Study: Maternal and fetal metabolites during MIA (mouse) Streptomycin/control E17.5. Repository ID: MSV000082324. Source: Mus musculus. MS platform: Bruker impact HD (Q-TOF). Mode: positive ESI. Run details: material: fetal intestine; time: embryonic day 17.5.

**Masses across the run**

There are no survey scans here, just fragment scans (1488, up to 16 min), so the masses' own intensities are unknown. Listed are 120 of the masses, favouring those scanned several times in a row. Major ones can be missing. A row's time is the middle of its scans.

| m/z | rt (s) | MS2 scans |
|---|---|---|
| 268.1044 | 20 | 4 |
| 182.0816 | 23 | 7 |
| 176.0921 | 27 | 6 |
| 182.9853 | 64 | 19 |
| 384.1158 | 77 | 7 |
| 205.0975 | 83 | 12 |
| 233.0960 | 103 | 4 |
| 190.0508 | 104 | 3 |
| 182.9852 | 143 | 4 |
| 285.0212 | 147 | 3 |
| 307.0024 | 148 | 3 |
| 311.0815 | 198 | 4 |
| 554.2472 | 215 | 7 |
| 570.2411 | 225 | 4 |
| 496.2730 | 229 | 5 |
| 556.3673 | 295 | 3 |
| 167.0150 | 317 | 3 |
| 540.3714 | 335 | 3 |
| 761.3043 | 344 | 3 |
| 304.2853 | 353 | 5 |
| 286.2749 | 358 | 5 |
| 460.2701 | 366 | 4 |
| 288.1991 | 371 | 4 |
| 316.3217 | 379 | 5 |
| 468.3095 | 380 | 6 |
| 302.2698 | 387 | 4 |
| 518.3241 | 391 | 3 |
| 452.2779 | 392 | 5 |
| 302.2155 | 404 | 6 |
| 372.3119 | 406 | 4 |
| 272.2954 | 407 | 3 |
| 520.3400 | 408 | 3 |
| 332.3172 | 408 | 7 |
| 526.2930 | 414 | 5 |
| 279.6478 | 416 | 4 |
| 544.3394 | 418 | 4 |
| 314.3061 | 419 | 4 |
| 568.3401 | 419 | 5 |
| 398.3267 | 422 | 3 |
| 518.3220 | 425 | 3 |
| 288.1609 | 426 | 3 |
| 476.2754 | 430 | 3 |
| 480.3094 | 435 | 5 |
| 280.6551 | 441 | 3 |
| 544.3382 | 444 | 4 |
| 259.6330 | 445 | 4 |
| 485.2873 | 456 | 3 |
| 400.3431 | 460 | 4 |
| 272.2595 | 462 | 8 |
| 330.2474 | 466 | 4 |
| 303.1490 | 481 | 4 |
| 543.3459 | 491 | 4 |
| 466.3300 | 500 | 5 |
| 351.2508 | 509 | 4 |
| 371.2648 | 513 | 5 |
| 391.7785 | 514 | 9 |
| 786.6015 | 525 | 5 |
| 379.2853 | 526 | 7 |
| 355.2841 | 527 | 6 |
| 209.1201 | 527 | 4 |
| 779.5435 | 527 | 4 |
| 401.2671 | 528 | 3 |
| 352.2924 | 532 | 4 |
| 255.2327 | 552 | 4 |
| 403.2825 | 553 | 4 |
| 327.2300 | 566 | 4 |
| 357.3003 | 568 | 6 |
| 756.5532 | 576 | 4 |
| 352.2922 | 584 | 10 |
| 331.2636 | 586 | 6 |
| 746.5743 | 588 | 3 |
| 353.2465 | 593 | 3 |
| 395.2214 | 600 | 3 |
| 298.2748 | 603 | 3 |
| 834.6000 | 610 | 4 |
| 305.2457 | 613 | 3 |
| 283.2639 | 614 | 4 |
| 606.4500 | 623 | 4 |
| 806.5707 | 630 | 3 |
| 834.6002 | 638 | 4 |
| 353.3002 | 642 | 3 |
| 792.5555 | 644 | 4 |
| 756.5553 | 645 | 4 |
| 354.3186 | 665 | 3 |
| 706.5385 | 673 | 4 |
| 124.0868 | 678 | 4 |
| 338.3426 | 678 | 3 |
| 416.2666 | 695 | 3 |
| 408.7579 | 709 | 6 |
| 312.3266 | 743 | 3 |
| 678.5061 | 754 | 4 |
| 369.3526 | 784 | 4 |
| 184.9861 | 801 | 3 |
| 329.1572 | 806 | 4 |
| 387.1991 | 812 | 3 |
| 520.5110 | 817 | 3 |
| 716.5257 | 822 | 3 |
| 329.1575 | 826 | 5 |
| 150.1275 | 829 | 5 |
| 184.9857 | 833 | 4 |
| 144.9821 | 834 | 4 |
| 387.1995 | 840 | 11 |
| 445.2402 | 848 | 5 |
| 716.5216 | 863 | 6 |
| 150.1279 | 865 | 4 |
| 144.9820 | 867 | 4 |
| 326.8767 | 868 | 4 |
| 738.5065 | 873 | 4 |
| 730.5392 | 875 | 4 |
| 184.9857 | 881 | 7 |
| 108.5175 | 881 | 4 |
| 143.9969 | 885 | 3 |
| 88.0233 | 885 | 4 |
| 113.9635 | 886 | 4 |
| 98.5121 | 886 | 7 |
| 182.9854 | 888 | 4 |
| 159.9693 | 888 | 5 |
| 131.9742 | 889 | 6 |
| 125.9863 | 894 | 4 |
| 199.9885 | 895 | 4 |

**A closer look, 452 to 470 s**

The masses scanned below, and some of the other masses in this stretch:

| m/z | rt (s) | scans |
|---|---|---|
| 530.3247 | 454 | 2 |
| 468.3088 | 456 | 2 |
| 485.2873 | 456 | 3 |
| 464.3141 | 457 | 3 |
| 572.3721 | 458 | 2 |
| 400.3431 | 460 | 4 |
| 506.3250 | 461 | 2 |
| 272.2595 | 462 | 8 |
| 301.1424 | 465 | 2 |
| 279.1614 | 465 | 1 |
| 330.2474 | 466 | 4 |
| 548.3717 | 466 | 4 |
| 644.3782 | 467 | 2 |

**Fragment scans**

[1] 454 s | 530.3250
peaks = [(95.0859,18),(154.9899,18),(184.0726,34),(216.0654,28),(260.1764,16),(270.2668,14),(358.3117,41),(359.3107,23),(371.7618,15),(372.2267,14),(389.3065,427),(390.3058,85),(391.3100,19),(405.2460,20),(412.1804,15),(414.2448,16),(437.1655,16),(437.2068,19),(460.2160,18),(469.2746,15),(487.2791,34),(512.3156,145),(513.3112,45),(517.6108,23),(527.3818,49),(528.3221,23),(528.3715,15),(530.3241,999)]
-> Ion formula C27H49NO7P+; adduct and structure open.
Annotated peaks:
  m/z 95.0859 C7H11+
  m/z 154.9899 C6H4O3P+
  m/z 184.0726 C5H15NO4P+
  m/z 216.0654 C12H10NO3+
  m/z 358.3117 C24H40NO+
  m/z 530.3241 C27H49NO7P+ precursor

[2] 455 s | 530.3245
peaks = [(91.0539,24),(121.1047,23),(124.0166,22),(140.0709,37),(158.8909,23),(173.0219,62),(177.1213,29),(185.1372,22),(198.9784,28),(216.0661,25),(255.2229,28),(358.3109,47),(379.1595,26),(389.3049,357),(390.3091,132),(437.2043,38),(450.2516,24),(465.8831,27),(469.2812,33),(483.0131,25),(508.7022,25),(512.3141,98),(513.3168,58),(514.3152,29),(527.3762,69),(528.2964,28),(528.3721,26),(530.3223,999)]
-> Level 3: LPE 22:4 | C27H48NO7P | [M+H]+.
Annotated peaks:
  m/z 91.0539 C7H7+
  m/z 124.0166 C2H7NO3P+
  m/z 140.0709 C7H10NO2+
  m/z 198.9784 C7H4O5P+
  m/z 216.0661 C12H10NO3+
  m/z 358.3109 C24H40NO+
  m/z 389.3049 C25H41O3+
  m/z 512.3141 C27H47NO6P+ (loss of H2O)
  m/z 530.3223 C27H49NO7P+ precursor

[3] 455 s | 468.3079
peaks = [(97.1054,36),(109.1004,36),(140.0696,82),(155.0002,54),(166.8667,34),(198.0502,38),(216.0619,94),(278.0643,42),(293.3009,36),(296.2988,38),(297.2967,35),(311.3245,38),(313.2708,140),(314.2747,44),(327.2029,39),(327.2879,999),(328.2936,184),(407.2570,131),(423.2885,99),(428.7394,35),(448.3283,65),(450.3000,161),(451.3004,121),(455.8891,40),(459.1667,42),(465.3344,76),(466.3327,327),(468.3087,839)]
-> [M+H]+ of LPE 17:0, C22H46NO7P (rule-based lipid annotation).
Annotated peaks:
  m/z 140.0696 C7H10NO2+
  m/z 327.2879 C20H39O3+
  m/z 407.2570 C20H40O6P+ (loss of C2H7NO)
  m/z 423.2885 C21H44O6P+ (loss of CH3NO)
  m/z 468.3087 C22H47NO7P+ precursor

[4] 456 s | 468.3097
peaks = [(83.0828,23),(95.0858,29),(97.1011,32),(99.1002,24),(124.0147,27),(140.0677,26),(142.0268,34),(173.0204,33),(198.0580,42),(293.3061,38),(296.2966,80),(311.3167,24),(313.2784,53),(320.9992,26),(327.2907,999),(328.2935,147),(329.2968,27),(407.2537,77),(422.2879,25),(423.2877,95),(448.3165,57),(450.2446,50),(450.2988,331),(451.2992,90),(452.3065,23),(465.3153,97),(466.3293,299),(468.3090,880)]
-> Lipid: LPE 17:0 (C22H46NO7P, [M+H]+).
Annotated peaks:
  m/z 423.2877 C21H44O6P+ (loss of CH3NO)
  m/z 450.2988 C22H45NO6P+ (loss of H2O)
  m/z 468.3090 C22H47NO7P+ precursor

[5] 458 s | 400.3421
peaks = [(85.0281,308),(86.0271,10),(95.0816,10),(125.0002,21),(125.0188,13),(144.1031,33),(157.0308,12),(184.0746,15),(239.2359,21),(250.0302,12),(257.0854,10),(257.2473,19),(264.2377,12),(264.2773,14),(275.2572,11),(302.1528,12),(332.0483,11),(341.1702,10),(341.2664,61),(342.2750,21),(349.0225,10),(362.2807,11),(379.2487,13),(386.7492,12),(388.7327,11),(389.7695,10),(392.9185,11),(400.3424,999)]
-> [M+H]+ of CAR 16:0, C23H45NO4 (rule-based lipid annotation).
Annotated peaks:
  m/z 85.0281 C4H5O2+
  m/z 239.2359 C16H31O+
  m/z 257.2473 C16H33O2+
  m/z 400.3424 C23H46NO4+ precursor

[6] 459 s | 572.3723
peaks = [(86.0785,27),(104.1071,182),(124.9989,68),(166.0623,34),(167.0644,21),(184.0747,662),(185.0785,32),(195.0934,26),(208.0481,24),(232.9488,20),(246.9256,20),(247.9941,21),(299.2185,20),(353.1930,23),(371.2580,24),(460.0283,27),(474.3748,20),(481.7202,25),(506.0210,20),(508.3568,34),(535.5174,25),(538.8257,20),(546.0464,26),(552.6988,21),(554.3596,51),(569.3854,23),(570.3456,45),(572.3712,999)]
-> lysophosphatidylcholine; LPC 22:4; C30H54NO7P; [M+H]+.
Annotated peaks:
  m/z 104.1071 C5H14NO+
  m/z 124.9989 C2H6O4P+
  m/z 166.0623 C5H13NO3P+
  m/z 184.0747 C12H10NO+
  m/z 508.3568 C29H51NO4P+ (loss of CH2O2 + H2O)
  m/z 554.3596 C30H53NO6P+ (loss of H2O)
  m/z 572.3712 C30H55NO7P+ precursor

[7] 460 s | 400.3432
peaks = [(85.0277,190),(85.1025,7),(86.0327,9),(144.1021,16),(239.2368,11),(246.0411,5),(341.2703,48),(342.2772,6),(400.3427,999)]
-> Fragments are those of a acylcarnitine. Mass fits CAR 16:0, C23H45NO4, as [M+H]+.
Annotated peaks:
  m/z 85.0277 C4H5O2+
  m/z 144.1021 C7H14NO2+
  m/z 239.2368 C16H31O+
  m/z 400.3427 C23H46NO4+ precursor

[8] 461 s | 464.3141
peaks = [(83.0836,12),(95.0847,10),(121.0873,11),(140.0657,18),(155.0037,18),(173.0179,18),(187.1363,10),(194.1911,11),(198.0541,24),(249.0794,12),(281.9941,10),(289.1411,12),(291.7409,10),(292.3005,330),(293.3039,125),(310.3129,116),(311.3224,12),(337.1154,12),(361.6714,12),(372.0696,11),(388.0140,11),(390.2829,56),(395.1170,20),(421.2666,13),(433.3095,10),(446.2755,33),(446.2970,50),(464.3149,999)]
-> A weak lead: LPE O-18:2, C23H46NO6P, [M+H]+.

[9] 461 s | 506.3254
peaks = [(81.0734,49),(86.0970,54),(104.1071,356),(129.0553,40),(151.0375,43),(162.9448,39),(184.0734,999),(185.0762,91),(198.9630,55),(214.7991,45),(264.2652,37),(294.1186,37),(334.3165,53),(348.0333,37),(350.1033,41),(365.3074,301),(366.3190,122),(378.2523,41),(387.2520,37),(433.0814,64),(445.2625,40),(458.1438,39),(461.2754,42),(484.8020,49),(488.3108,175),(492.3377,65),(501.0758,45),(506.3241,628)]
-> Ion formula C25H49NO7P+; adduct and structure open. Class: Glycerophospholipids.
Annotated peaks:
  m/z 86.0970 C5H12N+
  m/z 104.1071 C5H14NO+
  m/z 184.0734 C5H15NO4P+
  m/z 506.3241 C25H49NO7P+ precursor

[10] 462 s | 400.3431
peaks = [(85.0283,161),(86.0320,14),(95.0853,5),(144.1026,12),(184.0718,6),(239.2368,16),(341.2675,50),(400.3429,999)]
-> [M+H]+ of CAR 16:0, C23H45NO4 (rule-based lipid annotation).
Annotated peaks:
  m/z 85.0283 C4H5O2+
  m/z 144.1026 C7H14NO2+
  m/z 239.2368 C16H31O+
  m/z 341.2675 C20H37O4+ (loss of C3H9N)
  m/z 400.3429 C23H46NO4+ precursor

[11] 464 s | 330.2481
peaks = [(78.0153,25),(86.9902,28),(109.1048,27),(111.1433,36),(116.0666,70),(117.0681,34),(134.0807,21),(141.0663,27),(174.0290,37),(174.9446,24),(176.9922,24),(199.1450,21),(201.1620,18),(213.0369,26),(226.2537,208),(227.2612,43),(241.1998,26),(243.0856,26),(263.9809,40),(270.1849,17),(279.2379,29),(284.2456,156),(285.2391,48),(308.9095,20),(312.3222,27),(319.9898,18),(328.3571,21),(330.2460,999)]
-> Formula: undetermined. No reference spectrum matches.

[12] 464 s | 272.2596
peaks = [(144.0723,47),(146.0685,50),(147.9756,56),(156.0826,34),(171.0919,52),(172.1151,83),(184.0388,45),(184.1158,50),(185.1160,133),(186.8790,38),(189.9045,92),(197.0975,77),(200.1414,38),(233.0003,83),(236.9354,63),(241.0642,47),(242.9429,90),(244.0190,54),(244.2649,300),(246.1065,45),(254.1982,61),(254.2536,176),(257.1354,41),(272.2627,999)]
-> Mass differences fit CO to 244.2649. Formula: undetermined. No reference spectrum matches.

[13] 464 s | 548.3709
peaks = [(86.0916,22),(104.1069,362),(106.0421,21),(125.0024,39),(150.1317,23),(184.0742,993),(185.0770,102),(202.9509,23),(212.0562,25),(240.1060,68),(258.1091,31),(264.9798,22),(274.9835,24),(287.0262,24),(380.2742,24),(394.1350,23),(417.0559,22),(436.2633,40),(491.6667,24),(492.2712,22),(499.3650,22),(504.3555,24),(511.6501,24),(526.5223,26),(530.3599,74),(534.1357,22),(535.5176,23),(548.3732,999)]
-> LPC 20:2, C28H54NO7P, [M+H]+; lysophosphatidylcholine by its class-specific fragments.
Annotated peaks:
  m/z 104.1069 C5H14NO+
  m/z 184.0742 C5H15NO4P+
  m/z 530.3599 C28H53NO6P+ (loss of H2O)
  m/z 548.3732 C28H55NO7P+ precursor

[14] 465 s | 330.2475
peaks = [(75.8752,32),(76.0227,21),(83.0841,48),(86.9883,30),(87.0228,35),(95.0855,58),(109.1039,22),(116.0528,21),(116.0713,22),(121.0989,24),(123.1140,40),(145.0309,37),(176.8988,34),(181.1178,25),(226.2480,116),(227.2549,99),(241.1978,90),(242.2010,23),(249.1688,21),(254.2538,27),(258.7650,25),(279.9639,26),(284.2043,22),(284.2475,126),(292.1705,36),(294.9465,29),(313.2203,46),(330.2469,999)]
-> Ion formula probably C18H36NO2S+. A better scan would help confirm this.

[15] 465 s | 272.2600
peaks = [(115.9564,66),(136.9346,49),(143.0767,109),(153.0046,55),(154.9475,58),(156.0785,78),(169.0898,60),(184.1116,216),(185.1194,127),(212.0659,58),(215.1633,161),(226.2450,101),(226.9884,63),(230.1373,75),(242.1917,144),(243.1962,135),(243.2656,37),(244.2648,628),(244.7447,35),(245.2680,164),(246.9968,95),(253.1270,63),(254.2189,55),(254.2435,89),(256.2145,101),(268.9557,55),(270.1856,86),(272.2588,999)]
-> Ion formula C16H34NO2+; adduct and structure open. A better scan would help confirm this.

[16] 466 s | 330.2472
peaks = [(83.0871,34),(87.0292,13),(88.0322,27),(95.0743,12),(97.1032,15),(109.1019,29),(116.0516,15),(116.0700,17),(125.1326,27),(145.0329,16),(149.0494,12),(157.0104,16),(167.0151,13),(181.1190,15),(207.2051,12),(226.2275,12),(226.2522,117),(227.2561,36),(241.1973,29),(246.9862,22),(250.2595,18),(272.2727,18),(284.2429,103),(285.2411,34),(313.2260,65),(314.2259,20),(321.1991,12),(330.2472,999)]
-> Ion formula probably C18H36NO2S+. A better scan would help confirm this.

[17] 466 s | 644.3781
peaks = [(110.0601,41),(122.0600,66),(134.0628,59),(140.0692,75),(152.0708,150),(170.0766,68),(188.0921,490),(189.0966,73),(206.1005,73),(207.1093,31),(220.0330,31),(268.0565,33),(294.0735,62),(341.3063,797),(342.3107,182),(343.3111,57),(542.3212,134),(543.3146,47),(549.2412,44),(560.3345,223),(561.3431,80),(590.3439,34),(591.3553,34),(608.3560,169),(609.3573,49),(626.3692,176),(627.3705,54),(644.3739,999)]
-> C29H59NO12P+; most likely C29H58NO12P as [M+H]+. No structure assigned.
Annotated peaks:
  m/z 110.0601 C6H8NO+
  m/z 122.0600 C7H8NO+
  m/z 152.0708 C8H10NO2+
  m/z 188.0921 C8H14NO4+
  m/z 294.0735 C10H17NO7P+
  m/z 341.3063 C21H41O3+
  m/z 560.3345 C28H51NO8P+
  m/z 561.3431 C28H52NO8P+•
  m/z 590.3439 C29H53NO9P+ (loss of 3 H2O)
  m/z 608.3560 C29H55NO10P+ (loss of 2 H2O)
  m/z 644.3739 C29H59NO12P+ precursor
Structure candidates for C29H58NO12P [M+H]+, most likely first:
  CCCCCCCCCCCCCCCCCC(=O)OCC(O)COP(=O)(O)OCCNCC1(O)OCC(O)C(O)C1O 0.17
  CCCCCCCCCCCCCCCCCC(=O)OC(CO)COP(=O)(O)OCCNCC1(O)OCC(O)C(O)C1O 0.17
  not listed 0.66

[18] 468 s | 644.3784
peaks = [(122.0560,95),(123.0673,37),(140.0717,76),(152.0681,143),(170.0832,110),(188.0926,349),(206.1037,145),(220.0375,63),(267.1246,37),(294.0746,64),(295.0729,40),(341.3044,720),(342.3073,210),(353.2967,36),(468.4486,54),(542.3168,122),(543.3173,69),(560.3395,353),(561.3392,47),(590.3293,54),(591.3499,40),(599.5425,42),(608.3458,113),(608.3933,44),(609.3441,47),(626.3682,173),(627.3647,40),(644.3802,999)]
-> C29H59NO12P+; most likely C29H58NO12P as [M+H]+. No structure assigned.
Annotated peaks:
  m/z 188.0926 C8H14NO4+
  m/z 220.0375 C7H11NO5P+
  m/z 294.0746 C10H17NO7P+
  m/z 295.0729 C14H16O5P+
  m/z 341.3044 C21H41O3+
  m/z 561.3392 C25H54O11P+ (loss of C4H5NO)
  m/z 590.3293 C25H53NO12P+ (loss of C4H6)
  m/z 591.3499 C26H56O12P+ (loss of C3H3N)
  m/z 626.3682 C29H57NO11P+ (loss of H2O)
  m/z 644.3802 C29H59NO12P+ precursor
Structure candidates for C29H58NO12P [M+H]+, most likely first:
  CCCCCCCCCCCCCCCCCC(=O)OCC(O)COP(=O)(O)OCCNCC1(O)OCC(O)C(O)C1O 0.16
  CCCCCCCCCCCCCCCCCC(=O)OC(CO)COP(=O)(O)OCCNCC1(O)OCC(O)C(O)C1O 0.16
  not listed 0.68

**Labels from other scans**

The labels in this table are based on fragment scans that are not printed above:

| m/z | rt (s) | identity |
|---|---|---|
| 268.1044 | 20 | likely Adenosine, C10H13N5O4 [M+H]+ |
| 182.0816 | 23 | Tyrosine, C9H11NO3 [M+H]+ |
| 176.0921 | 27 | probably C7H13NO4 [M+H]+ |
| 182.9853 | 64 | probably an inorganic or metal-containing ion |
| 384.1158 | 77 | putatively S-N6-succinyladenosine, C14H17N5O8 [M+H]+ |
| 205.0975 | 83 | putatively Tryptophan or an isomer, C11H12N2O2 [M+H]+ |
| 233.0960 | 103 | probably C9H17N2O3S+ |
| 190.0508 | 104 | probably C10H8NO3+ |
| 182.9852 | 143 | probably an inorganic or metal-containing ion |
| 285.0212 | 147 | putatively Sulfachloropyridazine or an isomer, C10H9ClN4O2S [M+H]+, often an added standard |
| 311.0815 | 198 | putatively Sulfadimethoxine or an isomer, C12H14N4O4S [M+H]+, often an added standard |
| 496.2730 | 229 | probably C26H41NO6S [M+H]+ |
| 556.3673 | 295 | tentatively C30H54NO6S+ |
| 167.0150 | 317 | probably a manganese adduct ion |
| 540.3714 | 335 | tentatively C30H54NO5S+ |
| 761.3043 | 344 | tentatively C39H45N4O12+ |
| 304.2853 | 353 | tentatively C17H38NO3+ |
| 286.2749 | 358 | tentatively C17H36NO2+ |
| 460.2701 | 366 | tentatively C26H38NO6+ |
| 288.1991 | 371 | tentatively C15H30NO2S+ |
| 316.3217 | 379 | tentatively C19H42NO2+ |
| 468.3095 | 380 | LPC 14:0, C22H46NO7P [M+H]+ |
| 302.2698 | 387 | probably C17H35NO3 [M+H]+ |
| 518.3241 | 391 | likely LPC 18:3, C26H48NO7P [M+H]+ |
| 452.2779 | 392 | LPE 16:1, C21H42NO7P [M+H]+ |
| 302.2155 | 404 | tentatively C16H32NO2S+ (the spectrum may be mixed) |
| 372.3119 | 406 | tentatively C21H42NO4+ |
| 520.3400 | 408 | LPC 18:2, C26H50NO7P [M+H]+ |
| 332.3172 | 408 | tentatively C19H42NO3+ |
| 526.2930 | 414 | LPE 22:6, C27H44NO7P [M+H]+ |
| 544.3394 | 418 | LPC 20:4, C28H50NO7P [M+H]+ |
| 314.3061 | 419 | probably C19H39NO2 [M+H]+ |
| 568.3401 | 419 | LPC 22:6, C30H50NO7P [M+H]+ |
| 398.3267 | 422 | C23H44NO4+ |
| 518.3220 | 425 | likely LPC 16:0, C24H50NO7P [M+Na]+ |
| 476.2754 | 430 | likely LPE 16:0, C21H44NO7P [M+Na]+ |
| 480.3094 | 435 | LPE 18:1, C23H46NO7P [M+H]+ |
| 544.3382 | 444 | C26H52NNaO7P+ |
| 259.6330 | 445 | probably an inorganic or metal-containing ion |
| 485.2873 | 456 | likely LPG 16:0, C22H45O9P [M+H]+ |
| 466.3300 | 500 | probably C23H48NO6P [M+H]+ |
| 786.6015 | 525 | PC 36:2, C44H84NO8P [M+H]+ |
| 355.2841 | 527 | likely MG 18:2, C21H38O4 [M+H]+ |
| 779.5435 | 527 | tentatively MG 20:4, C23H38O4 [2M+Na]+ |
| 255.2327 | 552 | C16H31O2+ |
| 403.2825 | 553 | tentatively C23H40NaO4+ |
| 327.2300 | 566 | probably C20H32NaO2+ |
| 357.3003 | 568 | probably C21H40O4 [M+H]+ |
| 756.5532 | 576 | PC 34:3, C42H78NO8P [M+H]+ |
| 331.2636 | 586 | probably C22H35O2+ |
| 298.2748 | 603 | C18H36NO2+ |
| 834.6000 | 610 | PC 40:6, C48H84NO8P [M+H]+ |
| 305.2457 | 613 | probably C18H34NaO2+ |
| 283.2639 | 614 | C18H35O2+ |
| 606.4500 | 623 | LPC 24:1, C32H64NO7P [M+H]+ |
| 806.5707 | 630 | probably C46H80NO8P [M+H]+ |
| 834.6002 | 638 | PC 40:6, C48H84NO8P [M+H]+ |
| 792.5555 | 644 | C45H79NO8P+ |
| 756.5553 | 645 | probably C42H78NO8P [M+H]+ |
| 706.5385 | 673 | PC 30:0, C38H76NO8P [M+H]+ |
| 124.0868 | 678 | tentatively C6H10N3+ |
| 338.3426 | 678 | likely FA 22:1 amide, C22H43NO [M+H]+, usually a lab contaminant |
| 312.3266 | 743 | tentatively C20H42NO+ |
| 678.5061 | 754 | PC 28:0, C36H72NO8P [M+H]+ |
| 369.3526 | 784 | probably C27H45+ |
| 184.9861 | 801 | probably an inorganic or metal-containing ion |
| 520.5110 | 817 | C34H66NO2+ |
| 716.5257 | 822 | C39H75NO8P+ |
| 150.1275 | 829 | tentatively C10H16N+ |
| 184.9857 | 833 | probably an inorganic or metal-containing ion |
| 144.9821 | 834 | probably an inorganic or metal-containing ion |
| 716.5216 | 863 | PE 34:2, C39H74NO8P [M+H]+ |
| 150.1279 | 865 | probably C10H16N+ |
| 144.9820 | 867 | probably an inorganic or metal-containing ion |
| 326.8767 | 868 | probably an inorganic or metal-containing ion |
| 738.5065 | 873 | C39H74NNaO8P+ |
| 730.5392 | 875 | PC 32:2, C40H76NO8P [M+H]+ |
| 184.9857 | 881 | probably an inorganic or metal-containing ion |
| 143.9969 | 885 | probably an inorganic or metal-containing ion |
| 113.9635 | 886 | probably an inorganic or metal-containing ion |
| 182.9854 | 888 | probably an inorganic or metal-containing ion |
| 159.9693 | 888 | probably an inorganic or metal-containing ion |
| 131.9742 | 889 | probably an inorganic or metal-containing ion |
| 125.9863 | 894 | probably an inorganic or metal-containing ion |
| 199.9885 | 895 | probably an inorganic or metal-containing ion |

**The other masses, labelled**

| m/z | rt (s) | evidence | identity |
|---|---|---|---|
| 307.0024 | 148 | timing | probably [M+Na]+ of the molecule that gives 285.0212 (putatively Sulfachloropyridazine or an isomer), often an added standard |
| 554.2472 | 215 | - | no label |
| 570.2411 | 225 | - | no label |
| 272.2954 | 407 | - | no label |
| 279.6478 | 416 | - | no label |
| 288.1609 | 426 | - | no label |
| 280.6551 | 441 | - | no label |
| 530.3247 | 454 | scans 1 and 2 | LPE 22:4, C27H48NO7P [M+H]+ |
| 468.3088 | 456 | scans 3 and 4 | LPE 17:0, C22H46NO7P [M+H]+ |
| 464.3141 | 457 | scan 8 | tentatively LPE O-18:2, C23H46NO6P [M+H]+ |
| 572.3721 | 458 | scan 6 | LPC 22:4, C30H54NO7P [M+H]+ |
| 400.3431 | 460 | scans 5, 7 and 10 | CAR 16:0, C23H45NO4 [M+H]+ |
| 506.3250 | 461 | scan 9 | C25H49NO7P+ |
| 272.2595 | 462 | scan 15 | probably C16H34NO2+ |
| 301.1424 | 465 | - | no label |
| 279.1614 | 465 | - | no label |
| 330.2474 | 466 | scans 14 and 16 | tentatively C18H36NO2S+ |
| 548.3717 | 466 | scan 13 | LPC 20:2, C28H54NO7P [M+H]+ |
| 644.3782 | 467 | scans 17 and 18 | probably C29H58NO12P [M+H]+ |
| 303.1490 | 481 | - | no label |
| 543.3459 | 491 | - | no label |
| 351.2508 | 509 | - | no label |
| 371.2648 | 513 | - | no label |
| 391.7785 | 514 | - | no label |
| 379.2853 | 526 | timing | probably [M+H]+ of the molecule that gives 779.5435 (tentatively MG 20:4) |
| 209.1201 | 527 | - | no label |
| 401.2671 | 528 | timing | probably [M+Na]+ of the molecule that gives 779.5435 (tentatively MG 20:4) |
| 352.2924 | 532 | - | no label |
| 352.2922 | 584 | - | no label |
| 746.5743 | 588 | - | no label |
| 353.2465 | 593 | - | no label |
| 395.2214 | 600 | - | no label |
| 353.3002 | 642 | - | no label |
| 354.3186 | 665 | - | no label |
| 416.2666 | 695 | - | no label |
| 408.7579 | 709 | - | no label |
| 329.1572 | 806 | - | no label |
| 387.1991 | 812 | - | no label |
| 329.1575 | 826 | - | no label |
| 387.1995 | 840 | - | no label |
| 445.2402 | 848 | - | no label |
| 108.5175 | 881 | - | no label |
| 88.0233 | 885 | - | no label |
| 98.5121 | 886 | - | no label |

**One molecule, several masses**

- At 147 s, 2 masses probably come from one molecule, putatively Sulfachloropyridazine or an isomer (C10H9ClN4O2S), often an added standard: 285.0212 [M+H]+ and 307.0024 [M+Na]+.
- At 527 s, 3 masses probably come from one molecule, tentatively MG 20:4 (C23H38O4): 779.5435 [2M+Na]+, 379.2853 [M+H]+ and 401.2671 [M+Na]+.